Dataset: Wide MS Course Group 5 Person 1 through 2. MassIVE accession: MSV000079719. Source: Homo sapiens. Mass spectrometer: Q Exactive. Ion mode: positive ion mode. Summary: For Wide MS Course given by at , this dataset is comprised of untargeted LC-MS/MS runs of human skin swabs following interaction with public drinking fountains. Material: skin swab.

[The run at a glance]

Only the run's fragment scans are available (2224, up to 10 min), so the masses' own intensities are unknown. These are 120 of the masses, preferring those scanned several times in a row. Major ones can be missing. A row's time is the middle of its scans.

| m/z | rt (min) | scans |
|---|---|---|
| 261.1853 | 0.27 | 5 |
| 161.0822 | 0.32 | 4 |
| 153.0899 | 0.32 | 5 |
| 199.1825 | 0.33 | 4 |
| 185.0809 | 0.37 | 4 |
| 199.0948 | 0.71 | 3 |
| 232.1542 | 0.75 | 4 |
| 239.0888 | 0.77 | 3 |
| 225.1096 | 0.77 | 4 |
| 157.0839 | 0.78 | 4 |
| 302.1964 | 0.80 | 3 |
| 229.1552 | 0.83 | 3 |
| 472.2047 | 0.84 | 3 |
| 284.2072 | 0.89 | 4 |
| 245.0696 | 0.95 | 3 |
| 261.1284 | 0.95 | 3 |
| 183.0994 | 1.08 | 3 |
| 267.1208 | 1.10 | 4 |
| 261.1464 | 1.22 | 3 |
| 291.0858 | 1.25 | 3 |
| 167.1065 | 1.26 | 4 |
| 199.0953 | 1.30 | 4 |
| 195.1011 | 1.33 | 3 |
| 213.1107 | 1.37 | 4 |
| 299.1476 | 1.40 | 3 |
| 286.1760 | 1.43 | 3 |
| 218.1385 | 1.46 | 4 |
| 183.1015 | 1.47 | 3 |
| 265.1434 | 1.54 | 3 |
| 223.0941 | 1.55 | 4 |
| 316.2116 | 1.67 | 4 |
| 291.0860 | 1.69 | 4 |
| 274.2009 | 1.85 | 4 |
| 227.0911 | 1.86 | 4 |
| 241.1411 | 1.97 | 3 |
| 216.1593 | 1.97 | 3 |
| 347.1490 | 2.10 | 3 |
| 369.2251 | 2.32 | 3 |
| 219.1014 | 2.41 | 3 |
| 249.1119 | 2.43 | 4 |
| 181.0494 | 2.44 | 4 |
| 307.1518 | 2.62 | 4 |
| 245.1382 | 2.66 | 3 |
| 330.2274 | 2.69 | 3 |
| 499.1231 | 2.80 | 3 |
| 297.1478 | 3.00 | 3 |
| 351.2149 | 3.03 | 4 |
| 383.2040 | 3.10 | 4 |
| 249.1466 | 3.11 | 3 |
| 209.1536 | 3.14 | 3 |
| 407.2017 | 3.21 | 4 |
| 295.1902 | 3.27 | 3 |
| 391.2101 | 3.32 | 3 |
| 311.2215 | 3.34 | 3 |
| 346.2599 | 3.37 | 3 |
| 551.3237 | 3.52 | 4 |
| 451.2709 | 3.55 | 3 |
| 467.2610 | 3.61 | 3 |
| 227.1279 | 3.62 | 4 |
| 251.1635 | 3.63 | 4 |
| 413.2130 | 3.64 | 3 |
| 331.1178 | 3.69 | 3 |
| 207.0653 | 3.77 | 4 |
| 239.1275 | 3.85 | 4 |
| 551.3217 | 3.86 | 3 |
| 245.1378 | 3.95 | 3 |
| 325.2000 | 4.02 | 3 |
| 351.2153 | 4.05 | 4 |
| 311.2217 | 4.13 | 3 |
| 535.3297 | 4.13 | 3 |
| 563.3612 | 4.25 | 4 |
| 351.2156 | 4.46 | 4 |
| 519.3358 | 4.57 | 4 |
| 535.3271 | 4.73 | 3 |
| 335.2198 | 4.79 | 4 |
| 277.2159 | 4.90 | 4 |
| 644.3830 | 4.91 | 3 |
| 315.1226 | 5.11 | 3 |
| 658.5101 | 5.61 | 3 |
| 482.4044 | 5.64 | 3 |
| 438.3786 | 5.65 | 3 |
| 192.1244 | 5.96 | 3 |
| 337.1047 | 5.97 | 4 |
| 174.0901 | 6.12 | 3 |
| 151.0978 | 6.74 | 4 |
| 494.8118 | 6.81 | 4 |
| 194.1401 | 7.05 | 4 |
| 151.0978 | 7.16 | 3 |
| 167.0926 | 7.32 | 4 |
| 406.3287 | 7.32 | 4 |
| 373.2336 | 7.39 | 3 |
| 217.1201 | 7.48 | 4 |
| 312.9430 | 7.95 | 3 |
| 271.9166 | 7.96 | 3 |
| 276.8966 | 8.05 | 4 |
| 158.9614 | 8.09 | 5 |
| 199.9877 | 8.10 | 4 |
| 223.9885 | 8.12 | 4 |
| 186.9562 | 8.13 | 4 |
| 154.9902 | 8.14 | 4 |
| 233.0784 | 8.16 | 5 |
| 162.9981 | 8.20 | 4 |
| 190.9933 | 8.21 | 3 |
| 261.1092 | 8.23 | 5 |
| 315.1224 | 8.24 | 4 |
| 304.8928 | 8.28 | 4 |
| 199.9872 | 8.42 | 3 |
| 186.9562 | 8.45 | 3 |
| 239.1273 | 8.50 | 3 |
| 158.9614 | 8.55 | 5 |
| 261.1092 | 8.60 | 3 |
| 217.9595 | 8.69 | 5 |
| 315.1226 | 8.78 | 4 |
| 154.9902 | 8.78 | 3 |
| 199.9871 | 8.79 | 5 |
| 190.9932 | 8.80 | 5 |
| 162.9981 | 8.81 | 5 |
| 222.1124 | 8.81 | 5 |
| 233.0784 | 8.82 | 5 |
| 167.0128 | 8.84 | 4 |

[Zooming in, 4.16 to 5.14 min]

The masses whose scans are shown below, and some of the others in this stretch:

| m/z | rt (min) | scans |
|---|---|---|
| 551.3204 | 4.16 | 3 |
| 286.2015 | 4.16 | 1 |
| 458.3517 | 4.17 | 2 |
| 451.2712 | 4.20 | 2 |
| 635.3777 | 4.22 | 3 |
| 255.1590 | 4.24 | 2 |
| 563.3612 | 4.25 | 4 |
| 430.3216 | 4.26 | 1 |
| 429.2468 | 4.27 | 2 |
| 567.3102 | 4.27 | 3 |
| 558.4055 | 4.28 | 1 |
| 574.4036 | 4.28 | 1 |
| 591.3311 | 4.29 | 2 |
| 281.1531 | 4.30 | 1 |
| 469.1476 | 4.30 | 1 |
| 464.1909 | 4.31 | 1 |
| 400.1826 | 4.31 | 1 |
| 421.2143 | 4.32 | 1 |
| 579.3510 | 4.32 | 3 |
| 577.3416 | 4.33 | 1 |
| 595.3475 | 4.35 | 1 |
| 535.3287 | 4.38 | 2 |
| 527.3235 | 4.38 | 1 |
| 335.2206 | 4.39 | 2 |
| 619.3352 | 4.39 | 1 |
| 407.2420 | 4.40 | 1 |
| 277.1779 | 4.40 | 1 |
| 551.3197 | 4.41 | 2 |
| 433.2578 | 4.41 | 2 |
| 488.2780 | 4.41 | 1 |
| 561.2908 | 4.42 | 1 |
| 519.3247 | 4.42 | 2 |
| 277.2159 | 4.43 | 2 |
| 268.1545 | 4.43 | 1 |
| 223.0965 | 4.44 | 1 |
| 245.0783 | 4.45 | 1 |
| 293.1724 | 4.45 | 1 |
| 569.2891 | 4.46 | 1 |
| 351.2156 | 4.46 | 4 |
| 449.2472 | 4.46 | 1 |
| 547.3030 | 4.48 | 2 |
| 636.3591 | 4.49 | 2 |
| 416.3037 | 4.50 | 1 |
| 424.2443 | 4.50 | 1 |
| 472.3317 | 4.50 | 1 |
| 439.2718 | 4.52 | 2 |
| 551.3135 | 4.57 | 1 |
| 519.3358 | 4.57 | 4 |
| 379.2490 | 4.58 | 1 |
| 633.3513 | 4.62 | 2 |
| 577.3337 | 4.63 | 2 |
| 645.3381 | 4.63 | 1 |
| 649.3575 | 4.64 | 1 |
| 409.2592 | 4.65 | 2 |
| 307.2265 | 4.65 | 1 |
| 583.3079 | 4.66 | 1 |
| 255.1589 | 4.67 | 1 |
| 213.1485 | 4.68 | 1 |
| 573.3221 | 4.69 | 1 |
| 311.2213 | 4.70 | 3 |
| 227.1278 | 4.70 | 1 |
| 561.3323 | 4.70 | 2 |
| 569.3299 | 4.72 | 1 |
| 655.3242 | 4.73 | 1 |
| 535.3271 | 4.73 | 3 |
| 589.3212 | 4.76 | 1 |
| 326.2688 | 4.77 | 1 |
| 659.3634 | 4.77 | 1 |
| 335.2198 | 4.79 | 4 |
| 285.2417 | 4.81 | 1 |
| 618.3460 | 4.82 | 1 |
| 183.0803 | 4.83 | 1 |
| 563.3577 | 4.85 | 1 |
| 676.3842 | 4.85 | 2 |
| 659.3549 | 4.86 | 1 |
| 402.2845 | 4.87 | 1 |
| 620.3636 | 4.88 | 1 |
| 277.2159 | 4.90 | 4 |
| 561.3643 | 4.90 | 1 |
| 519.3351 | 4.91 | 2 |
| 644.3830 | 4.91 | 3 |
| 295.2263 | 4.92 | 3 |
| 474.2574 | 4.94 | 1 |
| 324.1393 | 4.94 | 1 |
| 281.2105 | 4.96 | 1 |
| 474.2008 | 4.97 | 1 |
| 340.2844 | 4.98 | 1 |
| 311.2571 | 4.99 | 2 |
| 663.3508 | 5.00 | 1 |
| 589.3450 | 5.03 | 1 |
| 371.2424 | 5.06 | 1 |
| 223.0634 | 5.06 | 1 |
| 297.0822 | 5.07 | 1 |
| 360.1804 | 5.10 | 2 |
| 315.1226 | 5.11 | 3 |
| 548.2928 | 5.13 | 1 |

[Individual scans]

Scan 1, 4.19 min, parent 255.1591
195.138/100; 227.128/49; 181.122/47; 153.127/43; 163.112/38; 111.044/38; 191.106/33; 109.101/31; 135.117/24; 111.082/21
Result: Composition C14H23O4+; not identified further. (p = 1.00).
Annotated peaks:
- 109.101: C8H13+
- 111.044: C6H7O2+
- 135.117: C10H15+
- 153.127: C10H17O+
- 163.112: C11H15O+
- 181.122: C11H17O2+
- 191.106: C12H15O2+
- 195.138: C12H19O2+
- 227.128: C12H19O4+

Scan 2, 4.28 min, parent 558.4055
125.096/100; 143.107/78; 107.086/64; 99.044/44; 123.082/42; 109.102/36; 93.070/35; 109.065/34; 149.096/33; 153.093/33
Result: Small ions: 143.107 C8H15O2+, 109.102 C8H13+, 109.065 C7H9O+, 107.086 C8H11+, 99.044 C5H7O2+, 93.070 C7H9+. No formula scored well. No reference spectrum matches.

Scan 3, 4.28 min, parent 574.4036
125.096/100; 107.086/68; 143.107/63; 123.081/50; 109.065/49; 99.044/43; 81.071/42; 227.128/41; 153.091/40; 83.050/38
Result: Small ions: 109.065 C7H9O+, 107.086 C8H11+, 99.044 C5H7O2+, 83.050 C5H7O+, 81.071 C6H9+. No formula scored well. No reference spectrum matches.

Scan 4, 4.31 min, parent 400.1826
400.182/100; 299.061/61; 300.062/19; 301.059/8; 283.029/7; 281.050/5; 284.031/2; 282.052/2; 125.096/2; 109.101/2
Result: Reads as siloxane background ion. (p = 0.95)

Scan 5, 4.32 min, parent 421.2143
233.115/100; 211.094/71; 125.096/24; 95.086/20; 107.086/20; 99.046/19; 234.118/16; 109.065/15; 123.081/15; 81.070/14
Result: Small ions: 109.065 C7H9O+, 107.086 C8H11+, 95.086 C7H11+, 81.070 C6H9+. No formula scored well. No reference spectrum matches.

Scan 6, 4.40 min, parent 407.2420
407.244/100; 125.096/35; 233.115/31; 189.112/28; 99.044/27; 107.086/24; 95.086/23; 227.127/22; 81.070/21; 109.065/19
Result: Small ions: 109.065 C7H9O+, 107.086 C8H11+, 99.044 C5H7O2+, 95.086 C7H11+, 81.070 C6H9+. No formula scored well. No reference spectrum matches.

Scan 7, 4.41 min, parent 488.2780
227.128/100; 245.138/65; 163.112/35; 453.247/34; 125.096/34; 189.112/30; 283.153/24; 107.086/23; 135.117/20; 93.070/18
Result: Small ions: 135.117 C10H15+, 107.086 C8H11+, 93.070 C7H9+. No formula scored well. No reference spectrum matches.

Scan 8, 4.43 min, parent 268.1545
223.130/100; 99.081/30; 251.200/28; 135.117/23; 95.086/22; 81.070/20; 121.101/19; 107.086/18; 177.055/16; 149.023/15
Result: C14H22NO4+; most likely C14H18O4 as [M+NH4]+. No structure assigned. Some main peaks are unassigned, so the spectrum may be mixed.

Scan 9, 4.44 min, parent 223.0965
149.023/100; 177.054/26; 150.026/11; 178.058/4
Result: [M+H]+ of C12H14O4, probably Diethyl phthalate, CCOC(=O)c1ccccc1C(=O)OCC. This scan alone may not settle the call. (p = 0.80).
Annotated peaks:
- 149.023: C8H5O3+
- 177.054: C10H9O3+
Possible structures for C12H14O4 [M+H]+ (probability):
- Diethyl phthalate, CCOC(=O)c1ccccc1C(=O)OCC (0.80)
- not listed (0.20)

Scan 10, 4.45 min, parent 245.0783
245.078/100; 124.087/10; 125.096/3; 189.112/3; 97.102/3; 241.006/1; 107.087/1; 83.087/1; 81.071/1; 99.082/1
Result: Elutes with scan 9, and together they fit one molecule, C12H14O4, as [M+H]+ there and [M+Na]+ here. So this ion is probably C12H14NaO4+.

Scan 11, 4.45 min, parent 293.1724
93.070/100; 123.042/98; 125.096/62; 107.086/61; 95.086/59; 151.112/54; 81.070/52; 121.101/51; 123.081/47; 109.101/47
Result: Small ions: 109.101 C8H13+, 107.086 C8H11+, 95.086 C7H11+, 93.070 C7H9+, 81.070 C6H9+. No formula scored well. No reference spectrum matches.

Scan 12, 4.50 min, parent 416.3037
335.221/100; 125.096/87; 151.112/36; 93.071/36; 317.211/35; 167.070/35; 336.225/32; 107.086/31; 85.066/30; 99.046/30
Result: Small ions: 151.112 C10H15O+, 107.086 C8H11+. No formula scored well. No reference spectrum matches.

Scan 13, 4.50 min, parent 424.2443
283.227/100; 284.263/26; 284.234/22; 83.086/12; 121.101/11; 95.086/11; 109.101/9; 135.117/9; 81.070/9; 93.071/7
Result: Lipid: LPE 14:1 (C19H38NO7P, [M+H]+). Double-bond position and branching are not determined.
Annotated peaks:
- 81.070: C6H9+
- 83.086: C6H11+
- 95.086: C7H11+
- 109.101: C8H13+
- 135.117: C10H15+
- 283.227: C17H31O3+

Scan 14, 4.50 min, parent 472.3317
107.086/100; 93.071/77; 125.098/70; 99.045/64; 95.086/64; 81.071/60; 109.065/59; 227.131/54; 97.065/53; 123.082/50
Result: Small ions: 109.065 C7H9O+, 107.086 C8H11+, 99.045 C5H7O2+, 97.065 C6H9O+, 95.086 C7H11+. No formula scored well. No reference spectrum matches.

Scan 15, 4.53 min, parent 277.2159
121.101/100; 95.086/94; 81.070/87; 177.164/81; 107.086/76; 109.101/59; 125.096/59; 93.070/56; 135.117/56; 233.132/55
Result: Composition C18H29O2+; not identified further. (p = 1.00).
Annotated peaks:
- 81.070: C6H9+
- 93.070: C7H9+
- 95.086: C7H11+
- 107.086: C8H11+
- 109.101: C8H13+
- 135.117: C10H15+
- 177.164: C13H21+

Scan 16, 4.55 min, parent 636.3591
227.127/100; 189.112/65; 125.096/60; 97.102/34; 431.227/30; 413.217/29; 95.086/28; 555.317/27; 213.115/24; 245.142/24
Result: Composition C30H54NO13+; not identified further. (p = 0.98).
Annotated peaks:
- 95.086: C7H11+
- 97.102: C7H13+
- 189.112: C9H17O4+
- 213.115: C14H15NO+•
- 227.127: C12H19O4+
- 245.142: C15H19NO2+•
- 413.217: C21H33O8+
- 431.227: C21H35O9+
- 555.317: C29H47O10+

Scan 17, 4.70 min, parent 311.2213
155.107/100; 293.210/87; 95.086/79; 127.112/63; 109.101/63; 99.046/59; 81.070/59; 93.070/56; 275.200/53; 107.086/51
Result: Composition C18H31O4+; not identified further. (p = 1.00).
Annotated peaks:
- 81.070: C6H9+
- 93.070: C7H9+
- 95.086: C7H11+
- 107.086: C8H11+
- 109.101: C8H13+
- 127.112: C8H15O+
- 155.107: C9H15O2+
- 275.200: C18H27O2+
- 293.210: C18H29O3+

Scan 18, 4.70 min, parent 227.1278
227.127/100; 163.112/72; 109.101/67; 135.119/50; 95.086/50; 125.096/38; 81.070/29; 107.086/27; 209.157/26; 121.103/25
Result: C12H19O4+; most likely C12H18O4 as [M+H]+. No structure assigned. (p = 0.82).
Annotated peaks:
- 81.070: C6H9+
- 95.086: C7H11+
- 107.086: C8H11+
- 109.101: C8H13+
- 163.112: C11H15O+
- 227.127: C12H19O4+ (precursor)

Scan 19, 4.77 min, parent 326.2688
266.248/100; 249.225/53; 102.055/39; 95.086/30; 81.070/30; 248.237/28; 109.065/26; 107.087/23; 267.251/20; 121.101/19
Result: C19H36NO3+; most likely C19H35NO3 as [M+H]+. No structure assigned. (p = 0.72).
Annotated peaks:
- 81.070: C6H9+
- 95.086: C7H11+
- 102.055: C4H8NO2+
- 109.065: C7H9O+
- 248.237: C17H30N+
- 266.248: C17H32NO+

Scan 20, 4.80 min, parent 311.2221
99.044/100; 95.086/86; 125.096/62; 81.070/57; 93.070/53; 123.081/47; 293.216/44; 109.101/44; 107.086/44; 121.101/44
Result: Composition C18H31O4+; not identified further. (p = 1.00).
Annotated peaks:
- 81.070: C6H9+
- 93.070: C7H9+
- 95.086: C7H11+
- 99.044: C5H7O2+
- 107.086: C8H11+
- 109.101: C8H13+
Possible structures for C18H30O4 [M+H]+ (probability):
- Sterebin A, CC(=O)C=CC1C(C)(O)C(O)C(O)C2C(C)(C)CCCC21C (0.08)
- not listed (0.92)

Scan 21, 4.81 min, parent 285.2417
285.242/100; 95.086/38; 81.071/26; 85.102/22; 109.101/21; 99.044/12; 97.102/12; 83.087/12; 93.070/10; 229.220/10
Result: A weak lead: MG 14:0, C17H34O4, [M+H-H2O]+.

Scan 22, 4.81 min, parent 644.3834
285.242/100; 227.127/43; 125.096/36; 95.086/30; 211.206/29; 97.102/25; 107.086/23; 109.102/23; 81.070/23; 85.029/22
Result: Small ions: 109.102 C8H13+, 107.086 C8H11+, 97.102 C7H13+, 95.086 C7H11+, 85.029 C4H5O2+, 81.070 C6H9+. No formula scored well. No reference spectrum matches.

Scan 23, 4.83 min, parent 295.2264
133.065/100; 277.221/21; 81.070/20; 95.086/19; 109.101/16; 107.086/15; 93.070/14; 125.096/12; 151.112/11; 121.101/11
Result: C18H31O3+; most likely C18H30O3 as [M+H]+. No structure assigned. (p = 0.92).
Annotated peaks:
- 81.070: C6H9+
- 93.070: C7H9+
- 95.086: C7H11+
- 107.086: C8H11+
- 109.101: C8H13+
- 133.065: C9H9O+
- 151.112: C10H15O+

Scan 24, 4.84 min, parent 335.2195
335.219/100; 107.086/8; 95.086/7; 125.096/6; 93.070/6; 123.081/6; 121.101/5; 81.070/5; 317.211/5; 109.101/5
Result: C18H32NaO4+; most likely C18H32O4 as [M+Na]+. No structure assigned. This scan alone may not settle the call. (p = 0.74).
Annotated peaks:
- 81.070: C6H9+
- 93.070: C7H9+
- 95.086: C7H11+
- 107.086: C8H11+
- 109.101: C8H13+
- 317.211: C18H30NaO3+
- 335.219: C18H32NaO4+ (precursor)

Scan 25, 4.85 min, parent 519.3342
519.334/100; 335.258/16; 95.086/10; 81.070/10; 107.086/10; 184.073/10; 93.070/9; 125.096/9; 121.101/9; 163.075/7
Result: Small ions: 107.086 C8H11+, 95.086 C7H11+, 93.070 C7H9+, 81.070 C6H9+. Formula candidates: C27H51O7S+ 0.38. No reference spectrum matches.

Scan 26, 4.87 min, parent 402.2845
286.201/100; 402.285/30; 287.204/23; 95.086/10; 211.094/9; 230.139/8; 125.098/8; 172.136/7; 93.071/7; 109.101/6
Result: Small ions: 109.101 C8H13+, 95.086 C7H11+. Formula candidates: C21H40NO6+ 0.49. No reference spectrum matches.

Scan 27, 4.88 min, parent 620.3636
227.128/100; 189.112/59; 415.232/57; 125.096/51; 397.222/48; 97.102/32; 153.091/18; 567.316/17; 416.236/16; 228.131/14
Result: Tentative composition C30H54NO12+.
Annotated peaks:
- 97.102: C7H13+
- 153.091: C9H13O2+
- 189.112: C9H17O4+
- 227.128: C12H19O4+
- 397.222: C21H33O7+
- 415.232: C21H35O8+
- 567.316: C30H47O10+

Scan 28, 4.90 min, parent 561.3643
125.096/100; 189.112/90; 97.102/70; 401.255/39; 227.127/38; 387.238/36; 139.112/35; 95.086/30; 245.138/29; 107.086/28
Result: Formula candidates: C29H53O10+ 0.73; C30H49N4O6+ 0.21. If right, neutral C29H52O10, [M+H]+. Under C29H53O10+: fragment formulas: 401.255 C21H37O7+, 387.238 C20H35O7+, 245.138 C12H21O5+, 227.127 C12H19O4+, 189.112 C9H17O4+, 139.112 C9H15O+, 107.086 C8H11+, 97.102 C7H13+, 95.086 C7H11+. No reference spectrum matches.

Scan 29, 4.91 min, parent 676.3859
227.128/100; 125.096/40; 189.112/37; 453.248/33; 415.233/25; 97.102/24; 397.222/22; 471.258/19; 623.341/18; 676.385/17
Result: Small ions: 97.102 C7H13+. No formula scored well. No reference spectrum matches.

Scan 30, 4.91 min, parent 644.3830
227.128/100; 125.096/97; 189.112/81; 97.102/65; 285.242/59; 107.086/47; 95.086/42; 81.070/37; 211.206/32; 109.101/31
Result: Small ions: 109.101 C8H13+, 107.086 C8H11+, 97.102 C7H13+, 95.086 C7H11+, 81.070 C6H9+. No formula scored well. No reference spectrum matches.

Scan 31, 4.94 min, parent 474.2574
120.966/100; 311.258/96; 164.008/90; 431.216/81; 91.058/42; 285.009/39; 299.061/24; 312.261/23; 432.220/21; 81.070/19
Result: Composition C21H42NNaO7P+; not identified further. (p = 0.99). Likely class: Glycerophospholipids.
Annotated peaks:
- 81.070: C6H9+
- 164.008: C2H8NNaO4P+
- 311.258: C19H35O3+
- 431.216: C19H37NaO7P+

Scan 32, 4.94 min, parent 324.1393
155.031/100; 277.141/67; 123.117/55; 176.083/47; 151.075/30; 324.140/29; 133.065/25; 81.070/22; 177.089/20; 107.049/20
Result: Tentative composition C14H23NNaO6+. (p = 0.56).
Annotated peaks:
- 81.070: C6H9+
- 107.049: C7H7O+
- 123.117: C9H15+
- 133.065: C9H9O+
- 151.075: C9H11O2+
- 155.031: C5H8NaO4+
- 176.083: C11H12O2+•
- 324.140: C14H23NNaO6+ (precursor)

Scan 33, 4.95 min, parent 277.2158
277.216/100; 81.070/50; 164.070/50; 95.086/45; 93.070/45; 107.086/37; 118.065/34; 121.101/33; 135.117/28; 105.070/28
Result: Appears at about the same time as scan 23, and the two masses fit one molecule, C18H30O3, as [M+H]+ there and [M+H-H2O]+ here. That would make the ion C18H29O2+.
Annotated peaks:
- 81.070: C6H9+
- 93.070: C7H9+
- 95.086: C7H11+
- 105.070: C8H9+
- 107.086: C8H11+
- 135.117: C10H15+
- 277.216: C18H29O2+ (precursor)

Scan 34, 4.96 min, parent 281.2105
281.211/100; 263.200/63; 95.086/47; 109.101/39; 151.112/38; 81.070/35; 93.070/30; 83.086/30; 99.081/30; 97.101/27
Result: C17H29O3+; most likely C17H28O3 as [M+H]+. No structure assigned. (p = 0.97).
Annotated peaks:
- 81.070: C6H9+
- 83.086: C6H11+
- 93.070: C7H9+
- 95.086: C7H11+
- 97.101: C7H13+
- 99.081: C6H11O+
- 109.101: C8H13+
- 151.112: C10H15O+
- 263.200: C17H27O2+
- 281.211: C17H29O3+ (precursor)

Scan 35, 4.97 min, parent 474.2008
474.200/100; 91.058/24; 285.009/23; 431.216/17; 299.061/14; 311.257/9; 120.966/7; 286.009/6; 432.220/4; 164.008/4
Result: No formula scored well. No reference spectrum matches.

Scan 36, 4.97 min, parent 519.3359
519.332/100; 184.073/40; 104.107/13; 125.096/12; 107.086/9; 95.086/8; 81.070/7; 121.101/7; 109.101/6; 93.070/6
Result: Small ions: 109.101 C8H13+, 107.086 C8H11+, 104.107 C5H14NO+, 95.086 C7H11+, 93.070 C7H9+, 81.070 C6H9+. Possible markers: 104.107 (choline). No formula scored well. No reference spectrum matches.

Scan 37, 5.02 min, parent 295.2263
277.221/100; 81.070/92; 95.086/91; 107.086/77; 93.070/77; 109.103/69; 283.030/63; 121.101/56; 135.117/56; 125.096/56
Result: Small ions: 135.117 C10H15+, 107.086 C8H11+, 95.086 C7H11+, 93.070 C7H9+, 81.070 C6H9+. No formula scored well. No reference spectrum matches.

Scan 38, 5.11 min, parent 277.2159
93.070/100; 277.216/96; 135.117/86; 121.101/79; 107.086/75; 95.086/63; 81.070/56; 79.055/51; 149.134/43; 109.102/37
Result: This mass peaks at the same time as that of scan 23, and the two masses fit one molecule, C18H30O3, as [M+H]+ there and [M+H-H2O]+ here. The ion is then C18H29O2+.
Annotated peaks:
- 79.055: C6H7+
- 81.070: C6H9+
- 93.070: C7H9+
- 95.086: C7H11+
- 107.086: C8H11+
- 109.102: C8H13+
- 135.117: C10H15+
- 277.216: C18H29O2+ (precursor)

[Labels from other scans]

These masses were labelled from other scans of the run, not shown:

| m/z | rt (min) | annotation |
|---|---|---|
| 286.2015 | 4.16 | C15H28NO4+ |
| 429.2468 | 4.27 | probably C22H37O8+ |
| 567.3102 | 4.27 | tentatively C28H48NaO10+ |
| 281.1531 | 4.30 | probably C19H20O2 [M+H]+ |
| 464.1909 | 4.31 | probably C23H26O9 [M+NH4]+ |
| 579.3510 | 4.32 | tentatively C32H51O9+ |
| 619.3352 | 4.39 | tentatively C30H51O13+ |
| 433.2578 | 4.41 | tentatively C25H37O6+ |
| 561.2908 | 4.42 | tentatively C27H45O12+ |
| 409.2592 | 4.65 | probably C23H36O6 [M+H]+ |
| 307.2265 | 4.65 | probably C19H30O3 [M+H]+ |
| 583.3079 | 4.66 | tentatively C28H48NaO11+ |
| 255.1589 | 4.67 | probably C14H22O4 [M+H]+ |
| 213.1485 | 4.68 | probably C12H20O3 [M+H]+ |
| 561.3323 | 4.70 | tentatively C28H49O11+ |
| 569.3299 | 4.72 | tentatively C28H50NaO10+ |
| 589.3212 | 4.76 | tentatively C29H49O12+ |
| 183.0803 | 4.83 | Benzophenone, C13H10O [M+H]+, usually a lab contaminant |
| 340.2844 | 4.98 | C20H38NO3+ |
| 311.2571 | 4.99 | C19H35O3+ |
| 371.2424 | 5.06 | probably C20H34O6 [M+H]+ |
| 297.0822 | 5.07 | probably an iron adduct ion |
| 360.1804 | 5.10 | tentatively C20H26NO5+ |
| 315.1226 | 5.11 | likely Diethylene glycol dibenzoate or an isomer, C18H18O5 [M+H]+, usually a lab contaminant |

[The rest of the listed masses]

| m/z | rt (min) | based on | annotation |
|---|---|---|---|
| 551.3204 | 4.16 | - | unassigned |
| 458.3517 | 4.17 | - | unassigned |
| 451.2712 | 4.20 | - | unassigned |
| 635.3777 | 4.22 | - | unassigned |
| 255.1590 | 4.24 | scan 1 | C14H23O4+ |
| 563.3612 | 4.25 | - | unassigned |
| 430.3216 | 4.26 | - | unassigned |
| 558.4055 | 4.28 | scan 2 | unassigned |
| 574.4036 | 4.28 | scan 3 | unassigned |
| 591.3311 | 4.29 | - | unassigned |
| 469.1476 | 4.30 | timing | probably [M+Na]+ of the molecule that gives 464.1909 (C23H26O9) |
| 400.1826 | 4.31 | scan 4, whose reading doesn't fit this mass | unassigned |
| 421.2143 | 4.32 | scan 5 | unassigned |
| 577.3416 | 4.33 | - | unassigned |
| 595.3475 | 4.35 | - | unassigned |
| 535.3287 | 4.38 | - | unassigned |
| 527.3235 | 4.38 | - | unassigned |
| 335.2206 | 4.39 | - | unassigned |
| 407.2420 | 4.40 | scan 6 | unassigned |
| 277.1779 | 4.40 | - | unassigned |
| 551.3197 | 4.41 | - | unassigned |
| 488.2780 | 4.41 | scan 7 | unassigned |
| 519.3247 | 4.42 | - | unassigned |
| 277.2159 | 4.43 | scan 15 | C18H29O2+ |
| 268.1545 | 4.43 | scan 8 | probably C14H18O4 [M+NH4]+ (the spectrum may be mixed) |
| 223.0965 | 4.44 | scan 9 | likely Diethyl phthalate, C12H14O4 [M+H]+, usually a lab contaminant |
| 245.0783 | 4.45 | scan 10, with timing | probably [M+Na]+ of the molecule that gives 223.0965 (likely Diethyl phthalate), usually a lab contaminant |
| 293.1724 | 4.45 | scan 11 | unassigned |
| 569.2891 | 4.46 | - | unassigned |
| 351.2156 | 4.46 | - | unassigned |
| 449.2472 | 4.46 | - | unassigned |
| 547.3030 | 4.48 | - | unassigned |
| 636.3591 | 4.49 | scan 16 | C30H54NO13+ |
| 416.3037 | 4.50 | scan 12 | unassigned |
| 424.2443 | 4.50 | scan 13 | LPE 14:1, C19H38NO7P [M+H]+ |
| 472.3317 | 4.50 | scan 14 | unassigned |
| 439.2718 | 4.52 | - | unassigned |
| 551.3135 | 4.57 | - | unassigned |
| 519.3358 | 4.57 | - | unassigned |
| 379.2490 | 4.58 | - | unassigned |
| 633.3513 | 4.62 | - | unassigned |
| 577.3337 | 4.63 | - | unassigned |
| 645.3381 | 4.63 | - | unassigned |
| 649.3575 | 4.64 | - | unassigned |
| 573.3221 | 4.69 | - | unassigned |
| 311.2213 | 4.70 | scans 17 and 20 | C18H31O4+ |
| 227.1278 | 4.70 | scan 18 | probably C12H18O4 [M+H]+ |
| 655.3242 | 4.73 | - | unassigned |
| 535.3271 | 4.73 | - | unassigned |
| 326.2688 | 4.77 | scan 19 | probably C19H35NO3 [M+H]+ |
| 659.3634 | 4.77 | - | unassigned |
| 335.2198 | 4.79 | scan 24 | probably C18H32O4 [M+Na]+ |
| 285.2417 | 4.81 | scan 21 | tentatively MG 14:0, C17H34O4 [M+H-H2O]+ |
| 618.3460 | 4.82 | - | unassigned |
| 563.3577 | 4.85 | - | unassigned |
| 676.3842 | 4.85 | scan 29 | unassigned |
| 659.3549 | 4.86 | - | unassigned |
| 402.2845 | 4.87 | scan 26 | unassigned |
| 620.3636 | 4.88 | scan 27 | tentatively C30H54NO12+ |
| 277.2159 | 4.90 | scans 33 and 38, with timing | probably [M+H-H2O]+ of the molecule that gives 295.2263 (C18H30O3) |
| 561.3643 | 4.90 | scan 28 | unassigned |
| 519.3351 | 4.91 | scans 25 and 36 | unassigned |
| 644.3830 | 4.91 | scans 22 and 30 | unassigned |
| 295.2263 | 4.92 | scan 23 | probably C18H30O3 [M+H]+ |
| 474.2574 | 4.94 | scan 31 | C21H42NNaO7P+ |
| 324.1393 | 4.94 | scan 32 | tentatively C14H23NNaO6+ |
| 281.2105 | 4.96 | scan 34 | probably C17H28O3 [M+H]+ |
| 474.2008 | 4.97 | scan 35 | unassigned |
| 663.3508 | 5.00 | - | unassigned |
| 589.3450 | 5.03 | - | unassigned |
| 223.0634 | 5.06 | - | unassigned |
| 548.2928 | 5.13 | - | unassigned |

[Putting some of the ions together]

- At 4.31 min, 2 masses probably come from one molecule, C23H26O9: 464.1909 [M+NH4]+ and 469.1476 [M+Na]+.
- At 4.44 min, 2 masses probably come from one molecule, likely Diethyl phthalate (C12H14O4), usually a lab contaminant: 223.0965 [M+H]+ and 245.0783 [M+Na]+.
- At 4.92 min, 2 masses probably come from one molecule, C18H30O3: 295.2263 [M+H]+ and 277.2159 [M+H-H2O]+.